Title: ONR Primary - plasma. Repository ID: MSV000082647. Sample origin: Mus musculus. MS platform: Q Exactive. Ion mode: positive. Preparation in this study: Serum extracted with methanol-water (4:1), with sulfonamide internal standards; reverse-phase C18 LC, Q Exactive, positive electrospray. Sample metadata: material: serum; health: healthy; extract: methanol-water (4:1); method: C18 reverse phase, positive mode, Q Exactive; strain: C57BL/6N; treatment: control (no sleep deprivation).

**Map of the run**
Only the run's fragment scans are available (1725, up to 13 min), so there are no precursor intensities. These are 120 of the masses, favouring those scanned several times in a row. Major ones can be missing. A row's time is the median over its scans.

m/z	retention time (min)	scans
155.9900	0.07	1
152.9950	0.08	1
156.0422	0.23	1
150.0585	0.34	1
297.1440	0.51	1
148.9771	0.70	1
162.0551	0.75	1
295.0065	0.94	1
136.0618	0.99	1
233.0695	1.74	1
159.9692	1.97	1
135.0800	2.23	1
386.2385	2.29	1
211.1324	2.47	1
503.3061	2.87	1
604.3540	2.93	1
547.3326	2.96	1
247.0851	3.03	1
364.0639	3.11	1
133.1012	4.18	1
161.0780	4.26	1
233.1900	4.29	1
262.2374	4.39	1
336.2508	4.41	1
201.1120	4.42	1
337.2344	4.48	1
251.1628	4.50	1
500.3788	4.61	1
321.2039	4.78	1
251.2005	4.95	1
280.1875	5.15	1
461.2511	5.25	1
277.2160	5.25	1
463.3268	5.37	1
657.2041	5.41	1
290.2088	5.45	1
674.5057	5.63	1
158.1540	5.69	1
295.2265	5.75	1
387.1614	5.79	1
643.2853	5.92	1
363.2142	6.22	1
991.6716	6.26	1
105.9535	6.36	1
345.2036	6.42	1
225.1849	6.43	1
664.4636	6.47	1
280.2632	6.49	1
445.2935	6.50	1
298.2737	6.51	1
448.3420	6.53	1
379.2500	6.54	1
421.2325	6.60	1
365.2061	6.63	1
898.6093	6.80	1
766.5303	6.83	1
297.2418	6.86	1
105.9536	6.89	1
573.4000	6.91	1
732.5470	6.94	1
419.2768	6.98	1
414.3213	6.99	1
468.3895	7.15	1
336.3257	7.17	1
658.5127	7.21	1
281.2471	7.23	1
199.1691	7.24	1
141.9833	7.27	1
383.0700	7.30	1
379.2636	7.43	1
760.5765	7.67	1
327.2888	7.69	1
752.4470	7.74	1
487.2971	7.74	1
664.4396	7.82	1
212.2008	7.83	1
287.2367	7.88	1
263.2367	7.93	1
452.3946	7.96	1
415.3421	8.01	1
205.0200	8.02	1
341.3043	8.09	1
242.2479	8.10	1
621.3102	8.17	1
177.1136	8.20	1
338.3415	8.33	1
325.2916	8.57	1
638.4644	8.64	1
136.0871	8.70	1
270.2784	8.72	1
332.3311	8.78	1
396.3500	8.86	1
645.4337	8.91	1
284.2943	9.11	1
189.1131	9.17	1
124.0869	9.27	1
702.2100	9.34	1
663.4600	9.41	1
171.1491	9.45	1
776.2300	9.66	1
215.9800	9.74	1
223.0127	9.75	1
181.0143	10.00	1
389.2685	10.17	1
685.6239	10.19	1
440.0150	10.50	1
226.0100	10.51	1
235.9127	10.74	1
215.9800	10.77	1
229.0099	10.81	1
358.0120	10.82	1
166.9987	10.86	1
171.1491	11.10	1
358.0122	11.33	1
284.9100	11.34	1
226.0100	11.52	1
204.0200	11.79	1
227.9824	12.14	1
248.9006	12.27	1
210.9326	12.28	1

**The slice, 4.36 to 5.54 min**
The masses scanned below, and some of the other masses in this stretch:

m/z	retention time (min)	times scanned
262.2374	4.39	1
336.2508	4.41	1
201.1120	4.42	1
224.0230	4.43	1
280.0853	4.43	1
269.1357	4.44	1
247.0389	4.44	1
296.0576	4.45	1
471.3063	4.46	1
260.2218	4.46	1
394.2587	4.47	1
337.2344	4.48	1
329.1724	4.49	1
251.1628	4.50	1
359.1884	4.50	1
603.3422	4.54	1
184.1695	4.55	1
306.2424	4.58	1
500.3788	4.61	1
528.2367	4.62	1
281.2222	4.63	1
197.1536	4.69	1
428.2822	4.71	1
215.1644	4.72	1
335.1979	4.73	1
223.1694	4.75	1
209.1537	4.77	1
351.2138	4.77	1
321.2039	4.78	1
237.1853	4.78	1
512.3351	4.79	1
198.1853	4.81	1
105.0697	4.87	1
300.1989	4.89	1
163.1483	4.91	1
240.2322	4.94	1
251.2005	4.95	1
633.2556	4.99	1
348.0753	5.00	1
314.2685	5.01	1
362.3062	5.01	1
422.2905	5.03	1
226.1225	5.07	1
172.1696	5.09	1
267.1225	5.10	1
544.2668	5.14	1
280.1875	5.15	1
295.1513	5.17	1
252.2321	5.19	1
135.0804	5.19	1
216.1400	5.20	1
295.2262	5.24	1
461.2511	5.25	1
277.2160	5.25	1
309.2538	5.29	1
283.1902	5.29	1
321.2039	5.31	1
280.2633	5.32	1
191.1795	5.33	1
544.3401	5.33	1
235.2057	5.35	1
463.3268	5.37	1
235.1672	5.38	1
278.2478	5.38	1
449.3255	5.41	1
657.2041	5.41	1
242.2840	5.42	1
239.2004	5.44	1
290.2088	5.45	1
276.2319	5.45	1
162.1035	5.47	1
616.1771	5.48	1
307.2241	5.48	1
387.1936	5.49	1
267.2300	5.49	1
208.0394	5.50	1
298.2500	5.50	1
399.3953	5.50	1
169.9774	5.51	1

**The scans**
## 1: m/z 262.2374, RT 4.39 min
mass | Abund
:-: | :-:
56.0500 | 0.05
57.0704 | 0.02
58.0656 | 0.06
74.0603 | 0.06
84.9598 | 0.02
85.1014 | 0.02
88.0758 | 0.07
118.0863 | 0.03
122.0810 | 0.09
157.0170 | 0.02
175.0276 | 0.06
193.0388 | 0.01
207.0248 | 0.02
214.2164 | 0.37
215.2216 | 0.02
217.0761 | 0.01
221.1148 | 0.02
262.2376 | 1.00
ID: Tentatively N,N-bis(2-hydroxyethyl)decan-1-amine oxide, CCCCCCCCCC[N+]([O-])(CCO)CCO or a related isomer (C14H31NO3, [M+H]+). Estimated probability 0.62.
Annotated peaks: 56.0500 = C3H6N+; 57.0704 = C4H9+; 58.0656 = C3H8N+; 74.0603 = C3H8NO+; 85.1014 = C6H13+; 88.0758 = C4H10NO+; 118.0863 = C5H12NO2+; 122.0810 = C4H12NO3+; 214.2164 = C13H28NO+; 262.2376 = precursor

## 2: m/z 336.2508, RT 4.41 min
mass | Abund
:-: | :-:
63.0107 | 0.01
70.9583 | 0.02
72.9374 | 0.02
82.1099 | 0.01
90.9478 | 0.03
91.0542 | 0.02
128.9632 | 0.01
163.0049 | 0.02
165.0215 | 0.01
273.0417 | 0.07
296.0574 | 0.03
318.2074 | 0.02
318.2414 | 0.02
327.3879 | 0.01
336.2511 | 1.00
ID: Losses from the precursor: H2O to 318.2414. Small ions: 91.0542 C7H7+.

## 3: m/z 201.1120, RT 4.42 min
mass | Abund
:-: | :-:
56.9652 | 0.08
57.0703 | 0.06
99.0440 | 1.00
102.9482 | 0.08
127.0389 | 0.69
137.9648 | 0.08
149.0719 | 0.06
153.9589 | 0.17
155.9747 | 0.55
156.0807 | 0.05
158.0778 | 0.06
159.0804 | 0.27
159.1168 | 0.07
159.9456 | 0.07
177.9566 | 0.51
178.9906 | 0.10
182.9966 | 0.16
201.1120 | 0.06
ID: Likely formula C10H16O4 ([M+H]+, ion C10H17O4+). Estimated probability 0.79.
Annotated peaks: 57.0703 = C4H9+; 99.0440 = C5H7O2+; 127.0389 = C6H7O3+; 201.1120 = precursor

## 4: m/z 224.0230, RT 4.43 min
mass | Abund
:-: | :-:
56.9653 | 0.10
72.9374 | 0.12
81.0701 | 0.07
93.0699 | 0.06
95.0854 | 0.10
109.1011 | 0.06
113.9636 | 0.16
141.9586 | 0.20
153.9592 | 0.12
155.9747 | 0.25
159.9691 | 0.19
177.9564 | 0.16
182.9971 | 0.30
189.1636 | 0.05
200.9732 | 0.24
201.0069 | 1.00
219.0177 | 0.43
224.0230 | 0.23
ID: Reads as inorganic or metal-containing ion. This scan alone may not settle the call. Estimated probability 0.78.

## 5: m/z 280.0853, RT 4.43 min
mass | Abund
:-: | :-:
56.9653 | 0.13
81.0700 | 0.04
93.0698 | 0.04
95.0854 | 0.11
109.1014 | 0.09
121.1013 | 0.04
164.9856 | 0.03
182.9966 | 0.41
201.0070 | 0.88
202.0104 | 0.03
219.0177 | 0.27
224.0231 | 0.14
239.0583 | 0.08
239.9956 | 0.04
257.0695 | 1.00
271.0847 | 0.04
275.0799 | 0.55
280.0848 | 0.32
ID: Reads as metal adduct ion. Estimated probability 0.61.

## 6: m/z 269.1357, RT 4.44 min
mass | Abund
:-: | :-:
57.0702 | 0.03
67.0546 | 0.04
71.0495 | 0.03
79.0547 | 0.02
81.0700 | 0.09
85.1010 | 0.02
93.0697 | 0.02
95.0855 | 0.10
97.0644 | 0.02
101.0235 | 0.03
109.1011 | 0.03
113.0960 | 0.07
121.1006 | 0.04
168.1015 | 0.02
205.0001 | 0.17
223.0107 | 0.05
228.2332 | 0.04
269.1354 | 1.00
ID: Best ion formula, uncertain: C12H22NaO5+. This ion alone may not settle the call. Estimated probability 0.74.
Annotated peaks: 57.0702 = C4H9+; 67.0546 = C5H7+; 71.0495 = C4H7O+; 79.0547 = C6H7+; 81.0700 = C6H9+; 85.1010 = C6H13+; 93.0697 = C7H9+; 95.0855 = C7H11+; 97.0644 = C6H9O+; 101.0235 = C4H5O3+; 109.1011 = C8H13+; 113.0960 = C7H13O+; 121.1006 = C9H13+; 269.1354 = precursor

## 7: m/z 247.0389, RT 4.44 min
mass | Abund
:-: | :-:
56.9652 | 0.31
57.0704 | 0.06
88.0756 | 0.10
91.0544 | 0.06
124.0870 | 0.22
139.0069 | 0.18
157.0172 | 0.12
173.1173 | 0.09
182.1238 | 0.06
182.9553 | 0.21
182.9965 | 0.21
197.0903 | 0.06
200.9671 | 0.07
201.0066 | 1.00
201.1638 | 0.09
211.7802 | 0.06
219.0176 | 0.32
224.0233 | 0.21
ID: Small ions: 91.0544 C7H7+, 88.0756 C4H10NO+, 57.0704 C4H9+.

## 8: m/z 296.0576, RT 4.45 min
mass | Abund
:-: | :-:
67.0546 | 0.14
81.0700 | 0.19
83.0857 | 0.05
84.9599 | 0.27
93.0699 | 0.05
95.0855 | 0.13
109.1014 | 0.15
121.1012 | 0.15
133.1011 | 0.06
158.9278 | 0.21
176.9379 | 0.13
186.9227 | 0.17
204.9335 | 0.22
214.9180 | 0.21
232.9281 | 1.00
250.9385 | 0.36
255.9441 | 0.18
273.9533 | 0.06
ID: Reads as inorganic or metal-containing ion. Estimated probability 0.80.

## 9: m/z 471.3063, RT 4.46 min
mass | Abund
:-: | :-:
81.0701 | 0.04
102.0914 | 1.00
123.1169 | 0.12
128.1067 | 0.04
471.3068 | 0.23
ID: Best ion formula, uncertain: C24H43N2O7+. Estimated probability 0.80.
Annotated peaks: 81.0701 = C6H9+; 102.0914 = C5H12NO+; 123.1169 = C9H15+; 128.1067 = C7H14NO+; 471.3068 = precursor

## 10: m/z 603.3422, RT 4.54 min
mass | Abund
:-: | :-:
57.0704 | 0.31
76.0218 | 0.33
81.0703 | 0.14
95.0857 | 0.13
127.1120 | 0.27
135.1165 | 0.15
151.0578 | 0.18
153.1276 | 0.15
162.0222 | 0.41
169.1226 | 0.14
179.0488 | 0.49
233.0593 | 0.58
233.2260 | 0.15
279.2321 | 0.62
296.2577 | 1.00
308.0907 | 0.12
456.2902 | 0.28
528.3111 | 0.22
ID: Losses from the precursor: C2H5NO2 to 528.3111. Small ions: 169.1226 C10H17O2+, 153.1276 C10H17O+, 135.1165 C10H15+, 127.1120 C8H15O+, 95.0857 C7H11+, 81.0703 C6H9+, 57.0704 C4H9+.

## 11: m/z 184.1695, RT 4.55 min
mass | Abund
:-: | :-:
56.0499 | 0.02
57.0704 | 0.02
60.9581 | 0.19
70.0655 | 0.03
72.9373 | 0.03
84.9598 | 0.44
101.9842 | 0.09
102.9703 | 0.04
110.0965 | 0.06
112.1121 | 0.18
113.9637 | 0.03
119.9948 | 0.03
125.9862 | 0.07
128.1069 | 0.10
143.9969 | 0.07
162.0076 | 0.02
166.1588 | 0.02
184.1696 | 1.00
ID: Likely formula C11H21NO ([M+H]+, ion C11H22NO+).

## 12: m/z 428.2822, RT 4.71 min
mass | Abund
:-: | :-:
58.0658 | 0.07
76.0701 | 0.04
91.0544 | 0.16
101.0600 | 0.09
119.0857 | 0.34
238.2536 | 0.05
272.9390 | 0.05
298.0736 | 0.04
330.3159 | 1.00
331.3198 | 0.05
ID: Small ions: 119.0857 C9H11+, 101.0600 C5H9O2+, 91.0544 C7H7+, 58.0658 C3H8N+. Tentative formulas, best first: C23H42NO4S+ 0.47.

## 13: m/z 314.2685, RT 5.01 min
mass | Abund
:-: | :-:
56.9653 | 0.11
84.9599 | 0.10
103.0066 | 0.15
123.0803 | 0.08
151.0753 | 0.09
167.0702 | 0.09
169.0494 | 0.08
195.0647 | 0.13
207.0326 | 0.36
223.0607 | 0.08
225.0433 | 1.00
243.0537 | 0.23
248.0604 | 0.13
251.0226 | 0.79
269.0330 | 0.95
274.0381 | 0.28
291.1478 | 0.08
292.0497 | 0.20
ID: Best ion formula, uncertain: C18H36NO3+. This scan alone may not settle the call. Some main peaks are unassigned, so the spectrum may be mixed.

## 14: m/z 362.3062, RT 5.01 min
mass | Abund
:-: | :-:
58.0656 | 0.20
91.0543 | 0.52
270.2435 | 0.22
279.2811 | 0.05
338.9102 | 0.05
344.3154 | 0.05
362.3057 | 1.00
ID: Likely C[N+](C)(CCCCCCCCCCCCCC(=O)O)Cc1ccccc1 or a close isomer (C23H40NO2, [M]+). Estimated probability 0.76. Likely class: Benzene and substituted derivatives.
Annotated peaks: 58.0656 = C3H8N+; 91.0543 = C7H7+; 270.2435 = C16H32NO2+; 362.3057 = precursor

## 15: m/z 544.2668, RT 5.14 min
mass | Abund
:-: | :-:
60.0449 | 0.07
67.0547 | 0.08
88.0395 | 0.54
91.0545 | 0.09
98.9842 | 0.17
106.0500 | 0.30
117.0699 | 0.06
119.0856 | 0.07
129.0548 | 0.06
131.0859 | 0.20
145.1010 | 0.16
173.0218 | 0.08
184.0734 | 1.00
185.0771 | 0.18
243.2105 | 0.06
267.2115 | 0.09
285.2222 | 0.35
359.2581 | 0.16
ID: Likely the lipid LPS 20:5 (C26H42NO9P, [M+H]+). Estimated probability 0.89.
Annotated peaks: 60.0449 = C2H6NO+; 67.0547 = C5H7+; 88.0395 = C3H6NO2+; 91.0545 = C7H7+; 98.9842 = H4O4P+; 106.0500 = C3H8NO3+; 117.0699 = C9H9+; 119.0856 = C9H11+; 129.0548 = C6H9O3+; 131.0859 = C10H11+; 145.1010 = C11H13+; 173.0218 = C3H10O6P+; 184.0734 = C5H15NO4P+; 243.2105 = C18H27+; 267.2115 = C20H27+; 285.2222 = C20H29O+; 359.2581 = C23H35O3+

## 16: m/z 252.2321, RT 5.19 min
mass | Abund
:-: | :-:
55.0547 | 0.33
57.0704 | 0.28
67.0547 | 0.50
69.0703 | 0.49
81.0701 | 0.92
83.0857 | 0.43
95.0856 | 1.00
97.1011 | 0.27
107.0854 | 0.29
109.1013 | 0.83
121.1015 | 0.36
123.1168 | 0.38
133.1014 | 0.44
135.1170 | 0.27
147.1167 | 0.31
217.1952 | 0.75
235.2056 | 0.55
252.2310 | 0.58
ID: A weak lead: FA 16:2 amide, C16H29NO, [M+H]+. Estimated probability 0.55.
Annotated peaks: 55.0547 = C4H7+; 57.0704 = C4H9+; 67.0547 = C5H7+; 69.0703 = C5H9+; 81.0701 = C6H9+; 83.0857 = C6H11+; 95.0856 = C7H11+; 97.1011 = C7H13+; 107.0854 = C8H11+; 109.1013 = C8H13+; 121.1015 = C9H13+; 123.1168 = C9H15+; 133.1014 = C10H13+; 135.1170 = C10H15+; 217.1952 = C16H25+; 235.2056 = C16H27O+; 252.2310 = precursor

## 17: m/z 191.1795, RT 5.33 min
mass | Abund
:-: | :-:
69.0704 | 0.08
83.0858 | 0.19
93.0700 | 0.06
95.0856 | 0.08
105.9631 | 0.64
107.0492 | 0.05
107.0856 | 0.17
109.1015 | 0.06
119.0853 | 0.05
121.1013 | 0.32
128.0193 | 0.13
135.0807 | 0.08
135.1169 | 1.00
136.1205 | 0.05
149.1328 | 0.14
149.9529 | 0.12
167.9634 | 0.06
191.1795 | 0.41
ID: Ion formula C14H23+; adduct and structure open. Estimated probability 1.00.
Annotated peaks: 69.0704 = C5H9+; 83.0858 = C6H11+; 93.0700 = C7H9+; 95.0856 = C7H11+; 107.0856 = C8H11+; 109.1015 = C8H13+; 119.0853 = C9H11+; 121.1013 = C9H13+; 135.1169 = C10H15+; 149.1328 = C11H17+; 191.1795 = precursor

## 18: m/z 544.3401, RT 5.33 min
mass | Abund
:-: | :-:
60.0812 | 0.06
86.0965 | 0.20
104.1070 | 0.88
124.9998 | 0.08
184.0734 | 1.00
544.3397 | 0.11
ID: Fragments are those of a lysophosphatidylcholine. Mass fits LPC 20:4, C28H50NO7P, as [M+H]+.
Annotated peaks: 60.0812 = C3H10N+; 86.0965 = C5H12N+; 104.1070 = C5H14NO+; 124.9998 = C2H6O4P+; 184.0734 = C5H15NO4P+; 544.3397 = precursor

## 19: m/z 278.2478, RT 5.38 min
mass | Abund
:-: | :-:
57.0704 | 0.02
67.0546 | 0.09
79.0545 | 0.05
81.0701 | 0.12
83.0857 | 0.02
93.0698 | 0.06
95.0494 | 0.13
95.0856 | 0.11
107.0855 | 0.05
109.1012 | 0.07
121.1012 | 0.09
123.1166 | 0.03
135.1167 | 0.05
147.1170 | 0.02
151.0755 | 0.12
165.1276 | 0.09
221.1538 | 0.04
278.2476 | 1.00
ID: Ion formula C18H32NO+; adduct and structure open. May be an in-source fragment. Estimated probability 0.93.
Annotated peaks: 57.0704 = C4H9+; 67.0546 = C5H7+; 79.0545 = C6H7+; 81.0701 = C6H9+; 83.0857 = C6H11+; 93.0698 = C7H9+; 95.0494 = C6H7O+; 95.0856 = C7H11+; 107.0855 = C8H11+; 109.1012 = C8H13+; 121.1012 = C9H13+; 123.1166 = C9H15+; 135.1167 = C10H15+; 147.1170 = C11H15+; 165.1276 = C11H17O+; 278.2476 = precursor

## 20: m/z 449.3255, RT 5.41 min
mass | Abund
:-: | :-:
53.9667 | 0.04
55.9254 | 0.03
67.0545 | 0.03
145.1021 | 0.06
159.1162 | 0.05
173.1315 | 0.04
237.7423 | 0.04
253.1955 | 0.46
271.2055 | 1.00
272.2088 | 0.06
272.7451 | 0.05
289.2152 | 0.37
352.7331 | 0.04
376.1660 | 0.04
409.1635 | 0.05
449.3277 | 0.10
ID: Best ion formula, uncertain: C27H45O5+. The call may need more than this one scan. Estimated probability 0.70.
Chance of each structure: CC(CCCC(C)C1C(O)CC2C3C(O)CC4CC(O)CCC4(C)C3CC(O)C21C)C(=O)O as [M+H-H2O]+ 0.11; C=CCC1C(O)C2C(CC(O)C3(C)C(C(C)CCC(=O)O)CCC23)C2(C)CCC(O)CC12 as [M+H]+ 0.03; something else 0.86
Annotated peaks: 145.1021 = C11H13+; 159.1162 = C12H15+; 271.2055 = C19H27O+; 289.2152 = C19H29O2+; 449.3277 = precursor

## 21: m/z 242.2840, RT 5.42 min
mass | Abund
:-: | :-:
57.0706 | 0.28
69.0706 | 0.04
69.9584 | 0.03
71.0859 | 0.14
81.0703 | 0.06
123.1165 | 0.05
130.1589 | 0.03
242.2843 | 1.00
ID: Ion formula C16H36N+; adduct and structure open. Estimated probability 1.00. Likely class: Organonitrogen compounds.
Annotated peaks: 57.0706 = C4H9+; 69.0706 = C5H9+; 71.0859 = C5H11+; 130.1589 = C8H20N+; 242.2843 = precursor

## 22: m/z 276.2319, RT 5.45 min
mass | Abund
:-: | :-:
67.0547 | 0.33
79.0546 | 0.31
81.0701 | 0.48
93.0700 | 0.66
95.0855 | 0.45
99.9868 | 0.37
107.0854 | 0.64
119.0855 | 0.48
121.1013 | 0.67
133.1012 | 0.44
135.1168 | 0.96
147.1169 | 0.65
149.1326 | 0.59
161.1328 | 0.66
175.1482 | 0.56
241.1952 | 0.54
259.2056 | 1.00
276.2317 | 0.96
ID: Ion formula C18H30NO+; adduct and structure open. Estimated probability 0.97.
Annotated peaks: 67.0547 = C5H7+; 79.0546 = C6H7+; 81.0701 = C6H9+; 93.0700 = C7H9+; 95.0855 = C7H11+; 107.0854 = C8H11+; 119.0855 = C9H11+; 121.1013 = C9H13+; 133.1012 = C10H13+; 135.1168 = C10H15+; 147.1169 = C11H15+; 149.1326 = C11H17+; 161.1328 = C12H17+; 175.1482 = C13H19+; 241.1952 = C18H25+; 259.2056 = C18H27O+; 276.2317 = precursor

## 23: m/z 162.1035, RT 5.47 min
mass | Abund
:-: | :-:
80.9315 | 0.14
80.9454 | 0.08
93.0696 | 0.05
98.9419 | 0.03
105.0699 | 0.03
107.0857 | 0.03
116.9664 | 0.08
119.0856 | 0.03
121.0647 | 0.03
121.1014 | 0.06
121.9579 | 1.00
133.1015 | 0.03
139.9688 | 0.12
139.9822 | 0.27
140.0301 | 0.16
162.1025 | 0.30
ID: Small ions: 121.1014 C9H13+, 93.0696 C7H9+.

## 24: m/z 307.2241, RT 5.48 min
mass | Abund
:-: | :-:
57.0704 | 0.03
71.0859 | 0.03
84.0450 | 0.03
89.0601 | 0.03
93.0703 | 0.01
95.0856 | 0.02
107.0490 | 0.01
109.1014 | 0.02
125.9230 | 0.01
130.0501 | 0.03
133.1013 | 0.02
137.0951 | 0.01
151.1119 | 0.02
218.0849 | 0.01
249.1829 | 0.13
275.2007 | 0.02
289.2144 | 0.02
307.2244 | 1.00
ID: Best ion formula, uncertain: C17H32NaO3+. This scan alone may not settle the call. Estimated probability 0.69.
Chance of each structure for C17H32O3 [M+Na]+: 2-tetradecyloxirane-2-carboxylic acid, CCCCCCCCCCCCCCC1(C(=O)O)CO1 0.26; something else 0.74
Annotated peaks: 57.0704 = C4H9+; 71.0859 = C5H11+; 93.0703 = C7H9+; 95.0856 = C7H11+; 107.0490 = C7H7O+; 109.1014 = C8H13+; 133.1013 = C10H13+; 151.1119 = C10H15O+; 249.1829 = C14H26NaO2+; 289.2144 = C17H30NaO2+; 307.2244 = precursor

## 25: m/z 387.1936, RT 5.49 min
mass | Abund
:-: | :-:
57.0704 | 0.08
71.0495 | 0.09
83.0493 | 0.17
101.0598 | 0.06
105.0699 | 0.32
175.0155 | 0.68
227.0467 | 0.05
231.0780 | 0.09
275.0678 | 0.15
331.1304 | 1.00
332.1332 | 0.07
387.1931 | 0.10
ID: Losses from the precursor: C4H8 to 331.1304. Small ions: 105.0699 C8H9+, 101.0598 C5H9O2+, 83.0493 C5H7O+, 71.0495 C4H7O+, 57.0704 C4H9+. Tentative formulas, best first: C24H28NaO3+ 0.08.

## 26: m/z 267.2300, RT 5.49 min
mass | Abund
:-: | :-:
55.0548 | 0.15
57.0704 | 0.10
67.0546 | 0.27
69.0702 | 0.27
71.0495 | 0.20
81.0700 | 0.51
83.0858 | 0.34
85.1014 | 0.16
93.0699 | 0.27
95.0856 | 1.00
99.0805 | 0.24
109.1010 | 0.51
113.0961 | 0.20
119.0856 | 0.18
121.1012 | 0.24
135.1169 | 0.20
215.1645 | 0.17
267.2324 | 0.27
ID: Ion formula C17H31O2+; adduct and structure open. Estimated probability 1.00.
Annotated peaks: 55.0548 = C4H7+; 57.0704 = C4H9+; 67.0546 = C5H7+; 69.0702 = C5H9+; 71.0495 = C4H7O+; 81.0700 = C6H9+; 83.0858 = C6H11+; 85.1014 = C6H13+; 93.0699 = C7H9+; 95.0856 = C7H11+; 99.0805 = C6H11O+; 109.1010 = C8H13+; 113.0961 = C7H13O+; 119.0856 = C9H11+; 121.1012 = C9H13+; 135.1169 = C10H15+; 267.2324 = precursor

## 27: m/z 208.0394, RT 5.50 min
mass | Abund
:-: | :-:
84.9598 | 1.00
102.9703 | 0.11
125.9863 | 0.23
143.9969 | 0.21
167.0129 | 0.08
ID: Likely calcium adduct ion: CaC7H10N3O2+. Estimated probability 0.80.

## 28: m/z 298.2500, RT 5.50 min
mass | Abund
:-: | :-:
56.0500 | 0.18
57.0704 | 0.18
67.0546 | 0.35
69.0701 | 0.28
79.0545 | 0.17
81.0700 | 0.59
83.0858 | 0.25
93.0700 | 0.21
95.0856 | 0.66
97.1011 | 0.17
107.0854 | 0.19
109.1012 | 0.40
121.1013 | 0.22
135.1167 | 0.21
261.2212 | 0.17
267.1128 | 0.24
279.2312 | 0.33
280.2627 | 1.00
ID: Small ions: 135.1167 C10H15+, 121.1013 C9H13+, 109.1012 C8H13+, 107.0854 C8H11+, 97.1011 C7H13+, 95.0856 C7H11+, 93.0700 C7H9+, 83.0858 C6H11+, 81.0700 C6H9+, 79.0545 C6H7+, 69.0701 C5H9+, 67.0546 C5H7+, 57.0704 C4H9+, 56.0500 C3H6N+.

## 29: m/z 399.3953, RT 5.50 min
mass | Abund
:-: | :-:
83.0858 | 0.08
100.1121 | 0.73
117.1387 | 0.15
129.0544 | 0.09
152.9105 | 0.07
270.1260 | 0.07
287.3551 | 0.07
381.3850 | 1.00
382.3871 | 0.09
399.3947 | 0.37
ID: Likely formula C24H50N2O2 ([M+H]+, ion C24H51N2O2+). Estimated probability 0.98. Likely class: Fatty Acyls.
Annotated peaks: 83.0858 = C6H11+; 100.1121 = C6H14N+; 117.1387 = C6H17N2+; 381.3850 = C24H49N2O+; 399.3947 = precursor

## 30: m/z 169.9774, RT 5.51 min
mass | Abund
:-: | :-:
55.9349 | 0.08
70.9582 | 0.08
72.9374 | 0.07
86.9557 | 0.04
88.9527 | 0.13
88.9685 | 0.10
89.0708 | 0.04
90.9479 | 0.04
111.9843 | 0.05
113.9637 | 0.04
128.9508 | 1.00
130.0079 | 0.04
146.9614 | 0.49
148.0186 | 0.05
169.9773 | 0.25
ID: Reads as inorganic or metal-containing ion. Estimated probability 0.80.

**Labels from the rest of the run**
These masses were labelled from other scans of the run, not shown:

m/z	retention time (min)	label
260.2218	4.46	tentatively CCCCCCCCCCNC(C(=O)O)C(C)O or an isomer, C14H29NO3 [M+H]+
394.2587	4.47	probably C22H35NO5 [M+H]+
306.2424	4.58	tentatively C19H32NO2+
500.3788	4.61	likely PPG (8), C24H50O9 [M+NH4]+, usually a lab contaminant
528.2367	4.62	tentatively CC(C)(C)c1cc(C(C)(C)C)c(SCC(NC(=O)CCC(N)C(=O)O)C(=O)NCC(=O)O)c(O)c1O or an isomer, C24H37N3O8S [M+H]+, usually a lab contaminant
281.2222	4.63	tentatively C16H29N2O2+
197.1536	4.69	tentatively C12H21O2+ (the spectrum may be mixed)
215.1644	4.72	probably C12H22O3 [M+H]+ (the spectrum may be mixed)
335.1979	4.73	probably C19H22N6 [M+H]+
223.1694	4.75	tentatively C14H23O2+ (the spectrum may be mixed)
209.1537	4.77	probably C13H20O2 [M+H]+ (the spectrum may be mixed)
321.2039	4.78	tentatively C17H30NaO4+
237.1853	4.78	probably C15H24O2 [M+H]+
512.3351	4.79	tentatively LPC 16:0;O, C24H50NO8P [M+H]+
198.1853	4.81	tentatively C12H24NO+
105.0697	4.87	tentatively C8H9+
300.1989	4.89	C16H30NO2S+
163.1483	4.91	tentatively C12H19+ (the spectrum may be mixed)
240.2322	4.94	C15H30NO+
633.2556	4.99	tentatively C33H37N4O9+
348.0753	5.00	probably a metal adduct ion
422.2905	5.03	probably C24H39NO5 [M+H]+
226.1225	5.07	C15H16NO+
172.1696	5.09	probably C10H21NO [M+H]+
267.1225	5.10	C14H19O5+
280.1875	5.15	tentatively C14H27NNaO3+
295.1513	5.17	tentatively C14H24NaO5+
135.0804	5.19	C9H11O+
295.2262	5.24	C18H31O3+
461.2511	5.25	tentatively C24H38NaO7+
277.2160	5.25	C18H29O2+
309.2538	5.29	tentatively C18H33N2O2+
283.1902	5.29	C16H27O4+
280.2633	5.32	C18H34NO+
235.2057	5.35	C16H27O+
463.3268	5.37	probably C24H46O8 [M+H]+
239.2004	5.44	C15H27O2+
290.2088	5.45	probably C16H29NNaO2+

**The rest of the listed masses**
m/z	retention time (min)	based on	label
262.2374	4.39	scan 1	tentatively N,N-bis(2-hydroxyethyl)decan-1-amine oxide or an isomer, C14H31NO3 [M+H]+, usually a lab contaminant
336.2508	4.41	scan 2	unlabelled
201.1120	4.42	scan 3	probably C10H16O4 [M+H]+
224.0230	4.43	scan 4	probably an inorganic or metal-containing ion
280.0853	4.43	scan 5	probably a metal adduct ion
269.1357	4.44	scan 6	tentatively C12H22NaO5+
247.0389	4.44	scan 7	unlabelled
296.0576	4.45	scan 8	probably an inorganic or metal-containing ion
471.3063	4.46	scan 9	tentatively C24H43N2O7+
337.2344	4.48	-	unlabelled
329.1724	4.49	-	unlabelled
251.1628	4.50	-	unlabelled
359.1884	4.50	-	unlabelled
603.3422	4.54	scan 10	unlabelled
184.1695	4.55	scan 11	probably C11H21NO [M+H]+
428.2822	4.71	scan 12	unlabelled
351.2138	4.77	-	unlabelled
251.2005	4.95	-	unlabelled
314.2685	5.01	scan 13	tentatively C18H36NO3+ (the spectrum may be mixed)
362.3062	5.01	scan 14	likely C[N+](C)(CCCCCCCCCCCCCC(=O)O)Cc1ccccc1 or an isomer, C23H40NO2 [M]+
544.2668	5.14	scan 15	likely LPS 20:5, C26H42NO9P [M+H]+
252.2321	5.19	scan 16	tentatively FA 16:2 amide, C16H29NO [M+H]+
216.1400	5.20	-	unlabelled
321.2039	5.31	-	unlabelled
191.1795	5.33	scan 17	C14H23+
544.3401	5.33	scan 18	LPC 20:4, C28H50NO7P [M+H]+
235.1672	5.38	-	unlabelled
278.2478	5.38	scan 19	C18H32NO+
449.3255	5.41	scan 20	tentatively C27H45O5+
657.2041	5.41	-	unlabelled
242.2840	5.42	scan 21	C16H36N+
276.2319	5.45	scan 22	C18H30NO+
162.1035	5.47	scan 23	unlabelled
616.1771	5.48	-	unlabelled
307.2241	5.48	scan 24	tentatively C17H32NaO3+
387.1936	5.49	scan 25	unlabelled
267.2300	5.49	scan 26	C17H31O2+
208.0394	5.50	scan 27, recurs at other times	probably a calcium adduct ion (perhaps background, or a peak's tail)
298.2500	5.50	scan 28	unlabelled
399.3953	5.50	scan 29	probably C24H50N2O2 [M+H]+
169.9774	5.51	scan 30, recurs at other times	probably an inorganic or metal-containing ion (perhaps background, or a peak's tail)